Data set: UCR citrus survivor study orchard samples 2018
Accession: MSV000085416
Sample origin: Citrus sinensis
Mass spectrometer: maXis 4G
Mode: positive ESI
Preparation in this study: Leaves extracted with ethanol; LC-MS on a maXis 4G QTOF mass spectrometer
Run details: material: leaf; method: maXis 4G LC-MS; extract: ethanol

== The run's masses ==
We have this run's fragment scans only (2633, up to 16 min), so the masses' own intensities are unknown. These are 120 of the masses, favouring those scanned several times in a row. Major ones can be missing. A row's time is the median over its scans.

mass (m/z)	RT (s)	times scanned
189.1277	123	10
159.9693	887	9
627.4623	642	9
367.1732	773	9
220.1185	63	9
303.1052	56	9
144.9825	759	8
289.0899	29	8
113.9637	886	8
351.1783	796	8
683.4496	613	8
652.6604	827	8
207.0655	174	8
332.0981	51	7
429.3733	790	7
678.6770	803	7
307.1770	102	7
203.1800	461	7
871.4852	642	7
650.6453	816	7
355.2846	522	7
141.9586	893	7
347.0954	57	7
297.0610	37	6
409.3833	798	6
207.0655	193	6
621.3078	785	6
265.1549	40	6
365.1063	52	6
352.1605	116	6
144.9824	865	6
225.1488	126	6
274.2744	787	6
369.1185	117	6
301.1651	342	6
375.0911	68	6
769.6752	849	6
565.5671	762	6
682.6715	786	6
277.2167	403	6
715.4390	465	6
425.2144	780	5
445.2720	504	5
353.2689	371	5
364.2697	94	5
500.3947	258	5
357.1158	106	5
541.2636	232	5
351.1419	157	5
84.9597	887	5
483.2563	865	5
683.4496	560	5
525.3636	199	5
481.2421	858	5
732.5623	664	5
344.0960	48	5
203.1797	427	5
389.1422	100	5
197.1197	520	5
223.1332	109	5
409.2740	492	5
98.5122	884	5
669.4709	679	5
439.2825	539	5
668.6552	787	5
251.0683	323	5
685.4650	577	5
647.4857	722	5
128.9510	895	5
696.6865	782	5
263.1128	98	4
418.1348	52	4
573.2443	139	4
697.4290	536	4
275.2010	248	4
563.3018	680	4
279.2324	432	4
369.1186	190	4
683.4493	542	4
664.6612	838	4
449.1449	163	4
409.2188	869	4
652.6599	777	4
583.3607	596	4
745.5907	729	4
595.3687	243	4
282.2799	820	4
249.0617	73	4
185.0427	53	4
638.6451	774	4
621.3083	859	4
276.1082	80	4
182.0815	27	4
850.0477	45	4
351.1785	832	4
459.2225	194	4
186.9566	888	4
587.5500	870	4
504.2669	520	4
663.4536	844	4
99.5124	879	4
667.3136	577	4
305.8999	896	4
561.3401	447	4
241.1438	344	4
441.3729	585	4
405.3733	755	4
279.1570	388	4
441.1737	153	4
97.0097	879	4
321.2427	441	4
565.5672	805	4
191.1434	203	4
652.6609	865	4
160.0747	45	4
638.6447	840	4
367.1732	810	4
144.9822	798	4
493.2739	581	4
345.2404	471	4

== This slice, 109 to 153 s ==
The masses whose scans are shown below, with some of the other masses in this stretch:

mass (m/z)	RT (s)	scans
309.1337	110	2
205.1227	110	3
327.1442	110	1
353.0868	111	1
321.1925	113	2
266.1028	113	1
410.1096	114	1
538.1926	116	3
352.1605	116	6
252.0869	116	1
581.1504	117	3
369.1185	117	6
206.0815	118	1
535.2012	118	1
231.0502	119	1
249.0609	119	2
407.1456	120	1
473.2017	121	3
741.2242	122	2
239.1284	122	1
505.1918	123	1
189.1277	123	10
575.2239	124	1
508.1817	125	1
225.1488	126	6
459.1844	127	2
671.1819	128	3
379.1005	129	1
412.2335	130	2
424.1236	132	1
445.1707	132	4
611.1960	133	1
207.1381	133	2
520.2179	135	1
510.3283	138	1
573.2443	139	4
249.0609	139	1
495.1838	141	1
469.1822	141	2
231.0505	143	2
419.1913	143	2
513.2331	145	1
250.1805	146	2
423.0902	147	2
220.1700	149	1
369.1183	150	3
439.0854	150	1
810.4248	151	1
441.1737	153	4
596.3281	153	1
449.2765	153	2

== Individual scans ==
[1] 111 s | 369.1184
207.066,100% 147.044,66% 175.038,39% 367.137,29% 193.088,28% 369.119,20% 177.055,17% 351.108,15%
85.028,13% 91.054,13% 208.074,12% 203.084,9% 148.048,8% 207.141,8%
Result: The ion is C17H21O9+.
Assigned peaks:
369.119 precursor
351.108 C17H19O8+ (H2O lost)
208.074 C11H12O4+•
207.066 C11H11O4+ (C6H10O5 lost)
177.055 C10H9O3+ (C7H12O6 lost)
147.044 C9H7O2+
91.054 C7H7+
85.028 C4H5O2+

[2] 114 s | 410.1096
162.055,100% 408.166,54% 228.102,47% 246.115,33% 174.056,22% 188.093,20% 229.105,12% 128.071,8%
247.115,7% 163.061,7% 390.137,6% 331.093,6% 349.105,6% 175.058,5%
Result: Ion C18H20NO10+, likely [M+H]+ of C18H19NO10; structure open.
Assigned peaks:
228.102 C14H14NO2+ (C4H6O8 lost)
188.093 C8H14NO4+
174.056 C10H8NO2+
162.055 C9H8NO2+
128.071 C6H10NO2+
Ranked candidates for C18H19NO10 [M+H]+:
O=C(O)CC(=O)OCC1OC(Oc2cccc3ccc(O)nc23)C(O)C(O)C1O (in silico), p=12%
not listed, p=88%

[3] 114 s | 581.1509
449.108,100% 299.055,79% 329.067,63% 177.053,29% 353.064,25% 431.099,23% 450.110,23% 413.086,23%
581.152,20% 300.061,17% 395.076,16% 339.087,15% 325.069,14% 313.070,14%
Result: The ion is C26H29O15+. Likely class: Flavonoids.
Assigned peaks:
581.152 precursor
449.108 C21H21O11+ (C5H8O4 lost)
431.099 C21H19O10+ (C5H10O5 lost)
413.086 C21H17O9+ (C5H12O6 lost)
339.087 C19H15O6+
329.067 C17H13O7+
313.070 C17H13O6+
299.055 C16H11O6+

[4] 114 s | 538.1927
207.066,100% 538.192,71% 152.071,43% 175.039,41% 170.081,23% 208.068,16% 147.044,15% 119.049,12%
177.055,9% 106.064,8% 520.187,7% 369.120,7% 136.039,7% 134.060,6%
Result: Ion C25H32NO12+, likely [M+H]+ of C25H31NO12; structure open.
Assigned peaks:
538.192 precursor
207.066 C11H11O4+
177.055 C10H9O3+
175.039 C10H7O3+
170.081 C8H12NO3+
152.071 C8H10NO2+
147.044 C9H7O2+
136.039 C7H6NO2+
134.060 C8H8NO+
119.049 C8H7O+
Ranked candidates for C25H31NO12 [M+H]+:
COc1cc(C=CC(=O)OCC2OC(OCc3cnc(C)c(O)c3CO)C(O)C(O)C2O)cc(OC)c1O (in silico), p=15%
not listed, p=85%

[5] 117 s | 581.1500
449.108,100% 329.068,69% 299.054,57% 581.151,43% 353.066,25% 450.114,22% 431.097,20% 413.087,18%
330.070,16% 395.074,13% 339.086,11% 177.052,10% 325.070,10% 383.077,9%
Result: The ion is C26H29O15+.

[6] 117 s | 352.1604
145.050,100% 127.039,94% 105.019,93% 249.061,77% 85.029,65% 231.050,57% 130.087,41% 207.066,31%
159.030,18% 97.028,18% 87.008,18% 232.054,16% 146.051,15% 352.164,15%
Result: Ion C14H26NO9+, likely [M+NH4]+ of C14H22O9; structure open.
Assigned peaks:
352.164 precursor
249.061 C9H13O8+ (C5H13NO lost)
207.066 C11H11O4+
159.030 C6H7O5+ (C8H19NO4 lost)
145.050 C6H9O4+
127.039 C6H7O3+
105.019 C3H5O4+
97.028 C5H5O2+
87.008 C3H3O3+
85.029 C4H5O2+
Ranked candidates for C14H22O9 [M+NH4]+:
CC(C)=CCOC1OC(COC(=O)CC(=O)O)C(O)C(O)C1O (in silico), p=8%
C=CC(C)(C)OC1OC(COC(=O)CC(=O)O)C(O)C(O)C1O (in silico), p=3%
not listed, p=89%

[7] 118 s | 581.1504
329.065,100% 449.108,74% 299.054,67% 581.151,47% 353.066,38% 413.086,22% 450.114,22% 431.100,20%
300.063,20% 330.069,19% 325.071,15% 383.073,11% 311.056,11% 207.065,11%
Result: [M+H]+ of C26H28O15. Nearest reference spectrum 2''-O-beta-D-Xylopyranosylorientin, O=c1cc(-c2ccc(O)c(O)c2)oc2c(C3OC(CO)C(O)C(O)C3OC3OCC(O)C(O)C3O)c(O)cc(O)c12; the fit is partial, so an isomer is as likely. Class: Phenylpropanoids and polyketides > Flavonoids.
Assigned peaks:
581.151 precursor
449.108 C21H21O11+ (C5H8O4 lost)
413.086 C21H17O9+ (C5H12O6 lost)
353.066 C19H13O7+
329.065 C17H13O7+
325.071 C18H13O6+
311.056 C17H11O6+
300.063 C16H12O6+•
299.054 C16H11O6+

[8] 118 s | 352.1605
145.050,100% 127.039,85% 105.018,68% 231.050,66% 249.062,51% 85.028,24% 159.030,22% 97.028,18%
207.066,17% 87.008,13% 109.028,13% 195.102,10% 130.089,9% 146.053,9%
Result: Ion C14H26NO9+, likely [M+NH4]+ of C14H22O9; structure open.
Assigned peaks:
207.066 C11H11O4+
195.102 C11H15O3+
145.050 C6H9O4+
127.039 C6H7O3+
109.028 C6H5O2+
105.018 C3H5O4+
97.028 C5H5O2+
87.008 C3H3O3+
85.028 C4H5O2+
Ranked candidates for C14H22O9 [M+NH4]+:
CC(C)=CCOC1OC(COC(=O)CC(=O)O)C(O)C(O)C1O (in silico), p=8%
C=CC(C)(C)OC1OC(COC(=O)CC(=O)O)C(O)C(O)C1O (in silico), p=3%
not listed, p=89%

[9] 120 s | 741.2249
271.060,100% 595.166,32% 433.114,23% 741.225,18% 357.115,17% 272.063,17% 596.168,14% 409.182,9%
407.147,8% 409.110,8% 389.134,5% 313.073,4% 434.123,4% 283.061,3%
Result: The ion is C33H41O19+. Likely class: Flavonoids.
Assigned peaks:
741.225 precursor
595.166 C27H31O15+ (C6H10O4 lost)
433.114 C21H21O10+
389.134 C31H17+
271.060 C15H11O5+

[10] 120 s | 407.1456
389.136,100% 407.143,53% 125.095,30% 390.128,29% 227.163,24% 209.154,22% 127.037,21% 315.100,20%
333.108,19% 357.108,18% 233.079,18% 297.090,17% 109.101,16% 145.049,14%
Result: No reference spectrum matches. Formula: undetermined. Precursor loses H2O to 389.136. Fragments with one fitting formula: 109.101 C8H13+.

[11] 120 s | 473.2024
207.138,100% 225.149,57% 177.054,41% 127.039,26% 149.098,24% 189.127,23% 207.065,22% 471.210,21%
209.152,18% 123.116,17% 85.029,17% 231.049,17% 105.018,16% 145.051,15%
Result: Ion C22H33O11+, likely [M+H]+ of C22H32O11; structure open.
Assigned peaks:
231.049 C9H11O7+
225.149 C13H21O3+
207.138 C13H19O2+
207.065 C11H11O4+
127.039 C6H7O3+
105.018 C3H5O4+
85.029 C4H5O2+

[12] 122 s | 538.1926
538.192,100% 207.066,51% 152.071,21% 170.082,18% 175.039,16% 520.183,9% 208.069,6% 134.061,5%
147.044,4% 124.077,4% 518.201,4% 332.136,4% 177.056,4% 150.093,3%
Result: Ion C25H32NO12+, likely [M+H]+ of C25H31NO12; structure open.
Assigned peaks:
538.192 precursor
520.183 C25H30NO11+ (H2O lost)
207.066 C11H11O4+
177.056 C10H9O3+
175.039 C10H7O3+
170.082 C8H12NO3+
152.071 C8H10NO2+
147.044 C9H7O2+
134.061 C8H8NO+
124.077 C7H10NO+
Ranked candidates for C25H31NO12 [M+H]+:
COc1cc(C=CC(=O)OCC2OC(OCc3cnc(C)c(O)c3CO)C(O)C(O)C2O)cc(OC)c1O (in silico), p=18%
not listed, p=82%

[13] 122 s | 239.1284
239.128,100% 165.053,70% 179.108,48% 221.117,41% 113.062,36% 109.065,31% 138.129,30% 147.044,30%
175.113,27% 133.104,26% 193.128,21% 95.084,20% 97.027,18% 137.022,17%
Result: Best ion formula, uncertain: C13H19O4+.

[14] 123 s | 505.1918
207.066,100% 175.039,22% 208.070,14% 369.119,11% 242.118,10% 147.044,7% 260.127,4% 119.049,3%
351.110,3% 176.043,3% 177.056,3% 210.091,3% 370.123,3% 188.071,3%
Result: Tentatively COc1cc(C=CC(=O)OCC2OC(OCC(O)C(C)(O)CO)C(O)C(O)C2O)cc(OC)c1O or a related isomer (C22H32O13, [M+H]+). Likely class: Fatty Acyls.
Assigned peaks:
369.119 C17H21O9+ (C5H12O4 lost)
207.066 C11H11O4+
175.039 C10H7O3+
147.044 C9H7O2+
Ranked candidates for C22H32O13 [M+H]+:
COc1cc(C=CC(=O)OCC2OC(OCC(O)C(C)(O)CO)C(O)C(O)C2O)cc(OC)c1O, p=26%
COc1cc(C=CC(=O)OCC2OC(OCC(C)(O)C(O)CO)C(O)C(O)C2O)cc(OC)c1O, p=9%
not listed, p=65%

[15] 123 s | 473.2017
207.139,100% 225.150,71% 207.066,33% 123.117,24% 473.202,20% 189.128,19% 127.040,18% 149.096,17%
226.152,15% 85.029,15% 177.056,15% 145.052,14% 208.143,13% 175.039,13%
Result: Ion C22H33O11+, likely [M+H]+ of C22H32O11; structure open.
Assigned peaks:
473.202 precursor
207.139 C13H19O2+
207.066 C11H11O4+
189.128 C13H17O+
175.039 C10H7O3+
149.096 C10H13O+
127.040 C6H7O3+
123.117 C9H15+
85.029 C4H5O2+

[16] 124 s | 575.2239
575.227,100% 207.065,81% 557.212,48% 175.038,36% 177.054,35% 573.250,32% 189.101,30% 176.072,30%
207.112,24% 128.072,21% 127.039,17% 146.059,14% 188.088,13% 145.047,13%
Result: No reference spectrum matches. Formula: undetermined. Precursor loses H2O to 557.212. Fragments with one fitting formula: 127.039 C6H7O3+.

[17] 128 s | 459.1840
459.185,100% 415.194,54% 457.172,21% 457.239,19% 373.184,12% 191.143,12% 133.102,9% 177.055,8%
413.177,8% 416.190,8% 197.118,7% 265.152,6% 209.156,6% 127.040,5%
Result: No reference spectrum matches. Formula: undetermined. Precursor loses CO2 to 415.194, C3H2O3 to 373.184.

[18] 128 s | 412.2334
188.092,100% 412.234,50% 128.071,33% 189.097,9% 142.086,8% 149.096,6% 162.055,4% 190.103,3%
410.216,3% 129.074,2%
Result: Best ion formula, uncertain: C21H34NO7+. This scan alone may not settle the call.
Assigned peaks:
412.234 precursor
188.092 C8H14NO4+
162.055 C9H8NO2+
149.096 C10H13O+
142.086 C7H12NO2+
128.071 C6H10NO2+
Ranked candidates for C21H33NO7 [M+H]+:
C=C(CC(=O)OCCCCCCCC)C(=O)OC(C)C(=O)N1CCCC1C(=O)O, p=10%
C=C(CC(=O)OCCCCCCCC)C(=O)OC(C)C(=O)OC(=O)C1CCCN1, p=3%
not listed, p=87%

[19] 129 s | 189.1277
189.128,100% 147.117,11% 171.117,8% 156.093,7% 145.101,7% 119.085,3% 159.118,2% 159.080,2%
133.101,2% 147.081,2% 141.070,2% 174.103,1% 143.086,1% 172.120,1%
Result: The ion is C13H17O+.
Assigned peaks:
189.128 precursor
174.103 C12H14O+•
171.117 C13H15+ (H2O lost)
159.118 C12H15+ (CH2O lost)
159.080 C11H11O+ (C2H6 lost)
156.093 C12H12+•
147.117 C11H15+ (C2H2O lost)
147.081 C10H11O+ (C3H6 lost)
145.101 C11H13+ (C2H4O lost)
143.086 C11H11+ (C2H6O lost)
141.070 C11H9+
133.101 C10H13+ (C3H4O lost)
119.085 C9H11+ (C4H6O lost)

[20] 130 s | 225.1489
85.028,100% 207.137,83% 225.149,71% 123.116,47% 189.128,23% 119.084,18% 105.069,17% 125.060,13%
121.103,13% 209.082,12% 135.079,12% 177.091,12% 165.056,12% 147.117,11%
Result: The ion is C13H21O3+.
Assigned peaks:
225.149 precursor
207.137 C13H19O2+ (H2O lost)
189.128 C13H17O+ (2 H2O lost)
177.091 C11H13O2+
147.117 C11H15+ (C2H6O3 lost)
125.060 C7H9O2+ (C6H12O lost)
123.116 C9H15+ (C4H6O3 lost)
85.028 C4H5O2+ (C9H16O lost)

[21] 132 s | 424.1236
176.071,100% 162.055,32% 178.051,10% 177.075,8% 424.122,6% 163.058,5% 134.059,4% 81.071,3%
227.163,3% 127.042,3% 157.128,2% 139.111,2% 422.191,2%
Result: Ion C19H22NO10+, likely [M+H]+ of C19H21NO10; structure open. This scan alone may not settle the call.
Assigned peaks:
424.122 precursor
178.051 C9H8NO3+
176.071 C10H10NO2+
162.055 C9H8NO2+
Ranked candidates for C19H21NO10 [M+H]+:
Cn1c(=O)cc(OC2OC(COC(=O)CC(=O)O)C(O)C(O)C2O)c2ccccc21 (in silico), p=12%
not listed, p=88%

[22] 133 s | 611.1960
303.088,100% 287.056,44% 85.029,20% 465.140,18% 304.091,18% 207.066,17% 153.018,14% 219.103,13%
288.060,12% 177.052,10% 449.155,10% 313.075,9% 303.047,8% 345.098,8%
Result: Hesperidin, COc1ccc(C2CC(=O)c3c(O)cc(OC4OC(COC5OC(C)C(O)C(O)C5O)C(O)C(O)C4O)cc3O2)cc1O or a close isomer (C28H34O15, [M+H]+). Likely class: Flavonoids.
Assigned peaks:
465.140 C22H25O11+ (C6H10O4 lost)
345.098 C18H17O7+
303.088 C16H15O6+
287.056 C15H11O6+
207.066 C11H11O4+
153.018 C7H5O4+
85.029 C4H5O2+
Ranked candidates for C28H34O15 [M+H]+:
Hesperidin, COc1ccc(C2CC(=O)c3c(O)cc(OC4OC(COC5OC(C)C(O)C(O)C5O)C(O)C(O)C4O)cc3O2)cc1O, p=7%
Neohesperidin, COc1ccc(C2CC(=O)c3c(O)cc(OC4OC(CO)C(O)C(O)C4OC4OC(C)C(O)C(O)C4O)cc3O2)cc1O, p=6%
COc1cc(O)cc(C2CC(=O)c3c(O)cc(OC4OC(CO)C(O)C(O)C4OC4OC(C)C(O)C(O)C4O)cc3O2)c1, p=3%
not listed, p=84%

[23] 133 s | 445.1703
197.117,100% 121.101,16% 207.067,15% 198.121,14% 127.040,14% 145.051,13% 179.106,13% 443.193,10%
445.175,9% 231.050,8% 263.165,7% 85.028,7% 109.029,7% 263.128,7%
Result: Ion C20H29O11+, likely [M+H]+ of C20H28O11; structure open. This scan alone may not settle the call.
Assigned peaks:
445.175 precursor
263.165 C16H23O3+ (C4H6O8 lost)
263.128 C15H19O4+ (C5H10O7 lost)
231.050 C9H11O7+
197.117 C11H17O3+
127.040 C6H7O3+
121.101 C9H13+
109.029 C6H5O2+
85.028 C4H5O2+

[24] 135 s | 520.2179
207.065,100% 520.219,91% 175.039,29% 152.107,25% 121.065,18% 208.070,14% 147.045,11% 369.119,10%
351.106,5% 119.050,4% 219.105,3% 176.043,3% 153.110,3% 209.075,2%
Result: Ion C26H34NO10+, likely [M+H]+ of C26H33NO10; structure open. Likely class: Cinnamic acids and derivatives.
Assigned peaks:
520.219 precursor
369.119 C17H21O9+ (C9H13NO lost)
351.106 C17H19O8+ (C9H15NO2 lost)
207.065 C11H11O4+
175.039 C10H7O3+
152.107 C9H14NO+
147.045 C9H7O2+
121.065 C8H9O+
119.050 C8H7O+
Ranked candidates for C26H33NO10 [M+H]+:
CNCCc1ccc(OC2OC(COC(=O)C=Cc3cc(OC)c(O)c(OC)c3)C(O)C(O)C2O)cc1 (in silico), p=21%
not listed, p=79%

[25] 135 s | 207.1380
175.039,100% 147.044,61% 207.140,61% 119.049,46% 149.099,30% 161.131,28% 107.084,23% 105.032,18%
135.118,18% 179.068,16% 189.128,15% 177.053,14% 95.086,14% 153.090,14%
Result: The ion is C13H19O2+.

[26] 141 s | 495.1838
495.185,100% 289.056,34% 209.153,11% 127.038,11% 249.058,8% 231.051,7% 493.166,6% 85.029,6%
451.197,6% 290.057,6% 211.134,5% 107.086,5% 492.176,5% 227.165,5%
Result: Best ion formula, uncertain: C22H32NaO11+.

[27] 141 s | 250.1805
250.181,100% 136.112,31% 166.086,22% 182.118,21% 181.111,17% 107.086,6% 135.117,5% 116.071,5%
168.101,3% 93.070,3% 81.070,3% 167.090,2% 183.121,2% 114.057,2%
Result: Ion C15H24NO2+, likely [M+H]+ of C15H23NO2; structure open. Likely class: Carboxylic acids and derivatives.
Assigned peaks:
250.181 precursor
182.118 C10H16NO2+ (C5H8 lost)
181.111 C10H15NO2+•
168.101 C9H14NO2+ (C6H10 lost)
166.086 C9H12NO2+ (C6H12 lost)
136.112 C9H14N+ (C6H10O2 lost)
135.117 C10H15+ (C5H9NO2 lost)
116.071 C5H10NO2+ (C10H14 lost)
107.086 C8H11+ (C7H13NO2 lost)
93.070 C7H9+ (C8H15NO2 lost)
81.070 C6H9+ (C9H15NO2 lost)

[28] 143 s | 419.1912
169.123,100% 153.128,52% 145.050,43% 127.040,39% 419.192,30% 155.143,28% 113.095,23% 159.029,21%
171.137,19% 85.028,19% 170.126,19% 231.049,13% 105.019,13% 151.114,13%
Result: Best ion formula, uncertain: C19H31O10+. This scan alone may not settle the call.
Assigned peaks:
419.192 precursor
171.137 C10H19O2+
169.123 C10H17O2+
159.029 C6H7O5+
155.143 C10H19O+
153.128 C10H17O+
145.050 C6H9O4+
127.040 C6H7O3+
105.019 C3H5O4+
85.028 C4H5O2+

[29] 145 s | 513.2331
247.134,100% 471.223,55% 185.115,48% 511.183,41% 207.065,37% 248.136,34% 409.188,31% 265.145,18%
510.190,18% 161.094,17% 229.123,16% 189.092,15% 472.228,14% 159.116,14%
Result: Best ion formula, uncertain: C25H37O11+.

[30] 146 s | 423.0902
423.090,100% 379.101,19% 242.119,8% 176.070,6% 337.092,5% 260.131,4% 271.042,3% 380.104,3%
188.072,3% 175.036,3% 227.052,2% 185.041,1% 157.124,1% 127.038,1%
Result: Ion C17H20NaO11+, likely [M+Na]+ of C17H20O11; structure open.
Assigned peaks:
423.090 precursor
379.101 C16H20NaO9+ (CO2 lost)
337.092 C16H17O8+ (CH3NaO3 lost)
271.042 C9H12NaO8+ (C8H8O3 lost)
227.052 C8H12NaO6+ (C9H8O5 lost)
185.041 C6H10NaO5+
175.036 C8H8NaO3+
127.038 C6H7O3+

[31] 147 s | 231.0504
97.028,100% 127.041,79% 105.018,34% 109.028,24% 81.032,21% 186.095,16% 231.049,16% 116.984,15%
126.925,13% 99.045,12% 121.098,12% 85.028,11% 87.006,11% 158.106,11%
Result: Best ion formula, uncertain: C9H11O7+.

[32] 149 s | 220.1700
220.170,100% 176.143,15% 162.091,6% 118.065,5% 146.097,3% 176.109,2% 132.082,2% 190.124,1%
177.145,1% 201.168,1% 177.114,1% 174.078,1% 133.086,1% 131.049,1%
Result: The ion is C14H22NO+. This scan alone may not settle the call.
Assigned peaks:
220.170 precursor
190.124 C12H16NO+ (C2H6 lost)
176.143 C12H18N+ (C2H4O lost)
162.091 C10H12NO+ (C4H10 lost)
146.097 C10H12N+ (C4H10O lost)
132.082 C9H10N+ (C5H12O lost)
118.065 C8H8N+ (C6H14O lost)

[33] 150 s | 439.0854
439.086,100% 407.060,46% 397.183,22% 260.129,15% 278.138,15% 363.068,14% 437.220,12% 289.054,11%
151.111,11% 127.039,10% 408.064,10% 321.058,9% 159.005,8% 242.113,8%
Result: Ion C17H20NaO12+, likely [M+Na]+ of C17H20O12; structure open.
Assigned peaks:
439.086 precursor
407.060 C16H16NaO11+ (CH4O lost)
363.068 C15H16NaO9+ (C2H4O3 lost)
321.058 C13H14NaO8+ (C4H6O4 lost)
289.054 C9H14NaO9+ (C8H6O3 lost)
159.005 C7H4NaO3+
151.111 C10H15O+
127.039 C6H7O3+

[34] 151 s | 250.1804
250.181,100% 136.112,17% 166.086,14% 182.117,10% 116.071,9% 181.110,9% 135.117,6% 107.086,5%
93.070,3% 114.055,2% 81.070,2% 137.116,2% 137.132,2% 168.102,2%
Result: Ion C15H24NO2+, likely [M+H]+ of C15H23NO2; structure open. Likely class: Carboxylic acids and derivatives.
Assigned peaks:
250.181 precursor
182.117 C10H16NO2+ (C5H8 lost)
181.110 C10H15NO2+•
168.102 C9H14NO2+ (C6H10 lost)
166.086 C9H12NO2+ (C6H12 lost)
137.132 C10H17+ (C5H7NO2 lost)
136.112 C9H14N+ (C6H10O2 lost)
135.117 C10H15+ (C5H9NO2 lost)
116.071 C5H10NO2+ (C10H14 lost)
114.055 C5H8NO2+ (C10H16 lost)
107.086 C8H11+ (C7H13NO2 lost)
93.070 C7H9+ (C8H15NO2 lost)
81.070 C6H9+ (C9H15NO2 lost)

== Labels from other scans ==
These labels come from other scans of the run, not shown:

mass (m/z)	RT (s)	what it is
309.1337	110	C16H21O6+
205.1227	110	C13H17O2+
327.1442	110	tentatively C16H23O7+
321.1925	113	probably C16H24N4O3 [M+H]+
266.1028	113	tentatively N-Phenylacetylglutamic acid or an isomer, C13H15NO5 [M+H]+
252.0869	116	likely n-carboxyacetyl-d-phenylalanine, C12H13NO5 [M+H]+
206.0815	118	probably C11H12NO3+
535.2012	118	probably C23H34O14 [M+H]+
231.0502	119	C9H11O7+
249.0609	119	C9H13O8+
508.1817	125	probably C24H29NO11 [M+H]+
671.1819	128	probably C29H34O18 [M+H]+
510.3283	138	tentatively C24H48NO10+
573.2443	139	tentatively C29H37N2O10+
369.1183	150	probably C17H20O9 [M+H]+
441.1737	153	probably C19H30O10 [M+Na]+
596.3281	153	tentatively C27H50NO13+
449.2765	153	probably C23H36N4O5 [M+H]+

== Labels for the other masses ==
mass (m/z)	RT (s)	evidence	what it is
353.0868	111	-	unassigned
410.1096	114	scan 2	probably C18H19NO10 [M+H]+
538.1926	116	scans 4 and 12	probably C25H31NO12 [M+H]+
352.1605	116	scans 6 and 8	probably C14H22O9 [M+NH4]+
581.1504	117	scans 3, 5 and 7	tentatively 2''-O-beta-D-Xylopyranosylorientin or an isomer, C26H28O15 [M+H]+
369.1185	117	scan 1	C17H21O9+
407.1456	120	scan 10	unassigned
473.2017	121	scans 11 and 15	probably C22H32O11 [M+H]+
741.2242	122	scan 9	C33H41O19+
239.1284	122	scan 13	tentatively C13H19O4+
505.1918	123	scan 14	tentatively COc1cc(C=CC(=O)OCC2OC(OCC(O)C(C)(O)CO)C(O)C(O)C2O)cc(OC)c1O or an isomer, C22H32O13 [M+H]+
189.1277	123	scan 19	C13H17O+
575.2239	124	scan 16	unassigned
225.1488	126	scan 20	C13H21O3+
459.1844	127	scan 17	unassigned
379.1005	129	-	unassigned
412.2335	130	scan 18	tentatively C21H34NO7+
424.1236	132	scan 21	probably C19H21NO10 [M+H]+
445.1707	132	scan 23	probably C20H28O11 [M+H]+
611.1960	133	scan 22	Hesperidin or an isomer, C28H34O15 [M+H]+
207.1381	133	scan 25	probably C13H19O2+
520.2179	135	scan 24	probably C26H33NO10 [M+H]+
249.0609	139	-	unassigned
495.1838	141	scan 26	tentatively C22H32NaO11+
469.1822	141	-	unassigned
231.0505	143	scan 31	tentatively C9H11O7+
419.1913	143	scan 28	tentatively C19H31O10+
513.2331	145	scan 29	tentatively C25H37O11+
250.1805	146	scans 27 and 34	probably C15H23NO2 [M+H]+
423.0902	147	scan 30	probably C17H20O11 [M+Na]+
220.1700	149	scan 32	probably C14H22NO+
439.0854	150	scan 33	probably C17H20O12 [M+Na]+
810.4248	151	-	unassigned